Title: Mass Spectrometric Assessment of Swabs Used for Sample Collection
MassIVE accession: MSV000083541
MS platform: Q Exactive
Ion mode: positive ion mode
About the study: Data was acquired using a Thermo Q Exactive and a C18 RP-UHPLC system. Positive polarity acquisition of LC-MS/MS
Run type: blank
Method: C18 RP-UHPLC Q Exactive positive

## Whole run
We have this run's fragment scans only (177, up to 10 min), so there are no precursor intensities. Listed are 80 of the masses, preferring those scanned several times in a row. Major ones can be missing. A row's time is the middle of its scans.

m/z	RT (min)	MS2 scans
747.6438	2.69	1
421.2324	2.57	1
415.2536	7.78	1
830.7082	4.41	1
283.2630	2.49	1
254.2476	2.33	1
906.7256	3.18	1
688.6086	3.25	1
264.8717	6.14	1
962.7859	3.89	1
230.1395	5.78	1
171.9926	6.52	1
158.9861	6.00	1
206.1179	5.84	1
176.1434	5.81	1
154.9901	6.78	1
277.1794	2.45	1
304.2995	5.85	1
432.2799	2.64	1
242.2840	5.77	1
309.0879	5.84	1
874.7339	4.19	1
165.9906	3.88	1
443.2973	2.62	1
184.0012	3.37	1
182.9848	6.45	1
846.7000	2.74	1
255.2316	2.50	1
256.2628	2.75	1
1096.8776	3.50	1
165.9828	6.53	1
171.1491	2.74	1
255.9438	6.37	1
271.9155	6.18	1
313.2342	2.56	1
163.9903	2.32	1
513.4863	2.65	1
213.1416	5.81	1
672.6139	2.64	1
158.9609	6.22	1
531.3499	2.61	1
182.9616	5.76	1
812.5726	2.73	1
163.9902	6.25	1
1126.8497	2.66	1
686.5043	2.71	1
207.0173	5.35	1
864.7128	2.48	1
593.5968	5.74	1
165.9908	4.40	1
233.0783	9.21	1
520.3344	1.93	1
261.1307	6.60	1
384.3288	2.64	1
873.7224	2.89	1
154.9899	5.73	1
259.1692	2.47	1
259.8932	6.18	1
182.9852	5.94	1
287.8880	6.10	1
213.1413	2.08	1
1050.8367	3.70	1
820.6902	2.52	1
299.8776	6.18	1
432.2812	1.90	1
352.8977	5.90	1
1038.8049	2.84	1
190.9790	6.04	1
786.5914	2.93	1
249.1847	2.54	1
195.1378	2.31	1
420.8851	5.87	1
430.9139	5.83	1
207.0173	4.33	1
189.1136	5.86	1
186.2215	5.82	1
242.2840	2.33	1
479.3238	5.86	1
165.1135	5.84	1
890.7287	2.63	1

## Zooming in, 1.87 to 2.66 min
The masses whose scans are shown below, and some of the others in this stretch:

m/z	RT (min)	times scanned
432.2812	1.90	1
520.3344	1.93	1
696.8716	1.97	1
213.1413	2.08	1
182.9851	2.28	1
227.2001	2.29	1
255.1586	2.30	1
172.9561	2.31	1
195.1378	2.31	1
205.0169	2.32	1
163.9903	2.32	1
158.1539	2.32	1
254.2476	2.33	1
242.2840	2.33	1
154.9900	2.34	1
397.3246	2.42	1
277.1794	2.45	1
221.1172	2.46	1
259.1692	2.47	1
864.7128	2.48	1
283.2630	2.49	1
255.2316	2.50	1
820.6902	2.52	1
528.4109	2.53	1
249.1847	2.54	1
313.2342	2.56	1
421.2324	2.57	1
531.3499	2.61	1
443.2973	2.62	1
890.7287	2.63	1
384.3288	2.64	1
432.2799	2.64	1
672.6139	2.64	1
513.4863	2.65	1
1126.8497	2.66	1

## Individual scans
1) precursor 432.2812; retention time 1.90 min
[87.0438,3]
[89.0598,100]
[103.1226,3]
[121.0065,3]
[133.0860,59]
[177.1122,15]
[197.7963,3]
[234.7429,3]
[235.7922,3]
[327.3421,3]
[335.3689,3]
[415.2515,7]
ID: Likely Nonaethylene glycol, OCCOCCOCCOCCOCCOCCOCCOCCOCCO (C18H38O10, [M+NH4]+).
Ranked candidates for C18H38O10 [M+NH4]+: Nonaethylene glycol, OCCOCCOCCOCCOCCOCCOCCOCCOCCO 87%; something else 13%
Assigned peaks: m/z 177.1122 C8H17O4+ (piece *CCOCCOCCOCCO); m/z 133.0860 C6H13O3+ (piece *CCOCCOCCO); m/z 89.0598 C4H9O2+ (piece *CCOCCO)

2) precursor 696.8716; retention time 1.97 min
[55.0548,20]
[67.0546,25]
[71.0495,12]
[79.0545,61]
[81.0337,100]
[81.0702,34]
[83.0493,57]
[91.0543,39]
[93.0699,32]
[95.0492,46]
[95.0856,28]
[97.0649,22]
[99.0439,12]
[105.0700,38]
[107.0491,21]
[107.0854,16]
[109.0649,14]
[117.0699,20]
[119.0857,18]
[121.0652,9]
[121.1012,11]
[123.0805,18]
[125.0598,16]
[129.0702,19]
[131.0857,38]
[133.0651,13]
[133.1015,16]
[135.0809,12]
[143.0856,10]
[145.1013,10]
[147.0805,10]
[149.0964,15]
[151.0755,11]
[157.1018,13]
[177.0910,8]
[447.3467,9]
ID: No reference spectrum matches. No formula scored well.

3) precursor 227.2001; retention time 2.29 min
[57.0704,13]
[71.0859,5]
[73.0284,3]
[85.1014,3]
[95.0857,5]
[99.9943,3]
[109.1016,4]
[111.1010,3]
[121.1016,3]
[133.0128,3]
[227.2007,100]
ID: C14H27O2+; most likely C14H26O2 as [M+H]+. No structure assigned.
Assigned peaks: m/z 227.2007 C14H27O2+ precursor; m/z 121.1016 C9H13+; m/z 109.1016 C8H13+; m/z 95.0857 C7H11+; m/z 85.1014 C6H13+; m/z 73.0284 C3H5O2+; m/z 71.0859 C5H11+; m/z 57.0704 C4H9+

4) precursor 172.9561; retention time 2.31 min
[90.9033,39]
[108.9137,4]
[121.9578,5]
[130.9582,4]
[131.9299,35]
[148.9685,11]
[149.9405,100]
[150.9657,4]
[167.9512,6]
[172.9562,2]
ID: Reads as inorganic or metal-containing ion.

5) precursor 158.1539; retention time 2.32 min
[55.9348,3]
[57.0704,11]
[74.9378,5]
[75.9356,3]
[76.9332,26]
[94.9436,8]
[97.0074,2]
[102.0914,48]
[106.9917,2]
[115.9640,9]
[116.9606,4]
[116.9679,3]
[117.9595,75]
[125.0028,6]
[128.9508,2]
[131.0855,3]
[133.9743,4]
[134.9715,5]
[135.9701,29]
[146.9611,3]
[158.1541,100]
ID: C9H20NO+; most likely C9H19NO as [M+H]+. No structure assigned.

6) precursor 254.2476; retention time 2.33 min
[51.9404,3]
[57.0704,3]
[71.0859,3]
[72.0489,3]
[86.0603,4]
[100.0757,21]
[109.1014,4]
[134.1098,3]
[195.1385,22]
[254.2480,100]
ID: C16H32NO+; most likely C16H31NO as [M+H]+. No structure assigned.
Assigned peaks: m/z 254.2480 C16H32NO+ precursor; m/z 134.1098 C10H14+•; m/z 109.1014 C8H13+; m/z 100.0757 C5H10NO+; m/z 86.0603 C4H8NO+; m/z 71.0859 C5H11+; m/z 57.0704 C4H9+

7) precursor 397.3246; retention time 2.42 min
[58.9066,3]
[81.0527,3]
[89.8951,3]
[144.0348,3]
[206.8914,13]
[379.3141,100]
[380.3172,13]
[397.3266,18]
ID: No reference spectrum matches. Tentative formulas, best first: C23H45N2OS+, score 0.17. Precursor loses H2O to 379.3141.

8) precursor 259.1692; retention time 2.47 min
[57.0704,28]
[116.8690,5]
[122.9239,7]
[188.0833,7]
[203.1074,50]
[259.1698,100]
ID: Ion formula C17H23O2+; adduct and structure open.
Ranked candidates for C17H22O2 [M+H]+: 1-(5-butyl-1-benzofuran-2-yl)-2,2-dimethylpropan-1-one, CCCCc1ccc2oc(C(=O)C(C)(C)C)cc2c1 6%; 1-(3,5-ditert-butyl-4-hydroxyphenyl)prop-2-yn-1-one, C#CC(=O)c1cc(C(C)(C)C)c(O)c(C(C)(C)C)c1 4%; something else 90%
Assigned peaks: m/z 259.1698 C17H23O2+ precursor; m/z 203.1074 C13H15O2+; m/z 188.0833 C12H12O2+•; m/z 57.0704 C4H9+

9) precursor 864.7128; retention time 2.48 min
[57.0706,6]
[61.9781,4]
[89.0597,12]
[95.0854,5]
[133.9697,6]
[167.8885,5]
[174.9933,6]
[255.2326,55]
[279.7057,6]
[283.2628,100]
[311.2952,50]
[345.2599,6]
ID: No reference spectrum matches. No formula scored well.

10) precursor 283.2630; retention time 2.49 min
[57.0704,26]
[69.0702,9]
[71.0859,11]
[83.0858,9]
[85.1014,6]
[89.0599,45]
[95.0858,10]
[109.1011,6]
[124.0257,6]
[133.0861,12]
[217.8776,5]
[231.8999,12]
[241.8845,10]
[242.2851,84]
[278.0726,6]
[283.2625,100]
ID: Ion formula probably C18H35O2+.

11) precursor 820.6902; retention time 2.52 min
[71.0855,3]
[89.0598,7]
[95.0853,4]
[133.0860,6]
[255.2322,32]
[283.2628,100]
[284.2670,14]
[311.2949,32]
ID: Ion formula probably C46H94NO10+.
Ranked candidates for C46H90O10 [M+NH4]+: CCCCCCCCCCCCCCCC(=O)OCCOCCOCCOCCOCCOCCOCCOC(=O)CCCCCCCCCCCCCCC 33%; something else 67%
Assigned peaks: m/z 311.2949 C20H39O2+; m/z 283.2628 C18H35O2+; m/z 255.2322 C16H31O2+

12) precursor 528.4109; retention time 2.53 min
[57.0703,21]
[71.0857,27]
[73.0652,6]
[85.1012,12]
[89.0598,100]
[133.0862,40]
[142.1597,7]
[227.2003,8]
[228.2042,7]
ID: Tentatively CCCCCCCCCCOCCOCCOCCOCCOCCOCCOCCOCCO or a related isomer (C26H54O9, [M+NH4]+).
Assigned peaks: m/z 227.2003 C14H27O2+; m/z 133.0862 C6H13O3+; m/z 89.0598 C4H9O2+; m/z 85.1012 C6H13+; m/z 73.0652 C4H9O+; m/z 71.0857 C5H11+; m/z 57.0703 C4H9+

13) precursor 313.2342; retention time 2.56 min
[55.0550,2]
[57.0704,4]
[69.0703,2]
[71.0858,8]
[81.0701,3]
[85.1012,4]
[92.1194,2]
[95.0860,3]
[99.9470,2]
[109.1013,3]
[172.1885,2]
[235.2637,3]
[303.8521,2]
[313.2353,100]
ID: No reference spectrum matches. No formula scored well.

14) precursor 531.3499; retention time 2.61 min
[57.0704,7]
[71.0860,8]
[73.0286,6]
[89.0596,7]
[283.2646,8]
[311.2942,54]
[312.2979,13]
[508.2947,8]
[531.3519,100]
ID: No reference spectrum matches. Tentative formulas, best first: C32H51O4S+, score 0.28; C28H51O9+, score 0.15.

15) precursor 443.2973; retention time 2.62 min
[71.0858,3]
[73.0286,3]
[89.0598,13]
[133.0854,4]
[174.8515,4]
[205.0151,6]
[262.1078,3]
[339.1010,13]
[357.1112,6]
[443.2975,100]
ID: Tentatively 3,6,9,12,15-Pentaoxaheptacosanoicacid, CCCCCCCCCCCCOCCOCCOCCOCCOCC(=O)O or a related isomer (C22H44O7, [M+Na]+).

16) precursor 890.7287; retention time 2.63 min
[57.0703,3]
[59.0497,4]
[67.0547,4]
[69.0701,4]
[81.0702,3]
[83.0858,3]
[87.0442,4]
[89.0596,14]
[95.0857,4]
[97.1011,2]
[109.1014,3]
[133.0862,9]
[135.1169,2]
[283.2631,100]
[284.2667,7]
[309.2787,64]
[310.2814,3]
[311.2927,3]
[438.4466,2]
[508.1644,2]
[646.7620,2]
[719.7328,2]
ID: Ion formula probably C50H100NO11+.
Ranked candidates for C50H96O11 [M+NH4]+: CCCCCCCCC=CCCCCCCCC(=O)OCCOCCOCCOCCOCCOCCOCCOCCOC(=O)CCCCCCCCCCCCCCC (in silico) 20%; something else 80%
Assigned peaks: m/z 309.2787 C20H37O2+; m/z 283.2631 C18H35O2+; m/z 69.0701 C5H9+

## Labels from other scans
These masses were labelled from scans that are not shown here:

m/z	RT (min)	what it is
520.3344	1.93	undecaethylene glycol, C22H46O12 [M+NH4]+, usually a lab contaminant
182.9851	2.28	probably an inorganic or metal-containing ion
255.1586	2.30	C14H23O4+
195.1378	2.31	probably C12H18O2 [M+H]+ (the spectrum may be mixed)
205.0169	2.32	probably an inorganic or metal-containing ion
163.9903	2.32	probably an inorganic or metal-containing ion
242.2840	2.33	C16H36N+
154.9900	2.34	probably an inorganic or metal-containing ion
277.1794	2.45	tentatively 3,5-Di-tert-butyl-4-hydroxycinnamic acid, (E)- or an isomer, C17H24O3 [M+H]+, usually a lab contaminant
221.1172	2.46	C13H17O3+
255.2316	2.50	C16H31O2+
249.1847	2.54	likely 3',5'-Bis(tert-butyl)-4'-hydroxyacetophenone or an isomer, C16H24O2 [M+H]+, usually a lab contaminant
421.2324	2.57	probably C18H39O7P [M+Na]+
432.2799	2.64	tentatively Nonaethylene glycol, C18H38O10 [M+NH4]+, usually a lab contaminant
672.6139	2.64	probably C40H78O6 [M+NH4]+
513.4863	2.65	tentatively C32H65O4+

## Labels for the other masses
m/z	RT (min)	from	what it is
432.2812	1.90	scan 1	likely Nonaethylene glycol, C18H38O10 [M+NH4]+, usually a lab contaminant
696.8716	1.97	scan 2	unknown
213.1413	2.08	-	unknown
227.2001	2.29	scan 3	probably C14H26O2 [M+H]+
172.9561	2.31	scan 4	probably an inorganic or metal-containing ion
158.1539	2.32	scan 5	probably C9H19NO [M+H]+
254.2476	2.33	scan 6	probably C16H31NO [M+H]+
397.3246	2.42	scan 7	unknown
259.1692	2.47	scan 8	C17H23O2+
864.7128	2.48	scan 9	unknown
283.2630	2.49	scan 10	tentatively C18H35O2+
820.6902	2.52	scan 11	tentatively C46H94NO10+
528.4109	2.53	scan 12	tentatively CCCCCCCCCCOCCOCCOCCOCCOCCOCCOCCOCCO or an isomer, C26H54O9 [M+NH4]+, usually a lab contaminant
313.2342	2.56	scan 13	unknown
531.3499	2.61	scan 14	unknown
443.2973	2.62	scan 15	tentatively 3,6,9,12,15-Pentaoxaheptacosanoicacid or an isomer, C22H44O7 [M+Na]+, usually a lab contaminant
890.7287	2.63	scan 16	tentatively C50H100NO11+
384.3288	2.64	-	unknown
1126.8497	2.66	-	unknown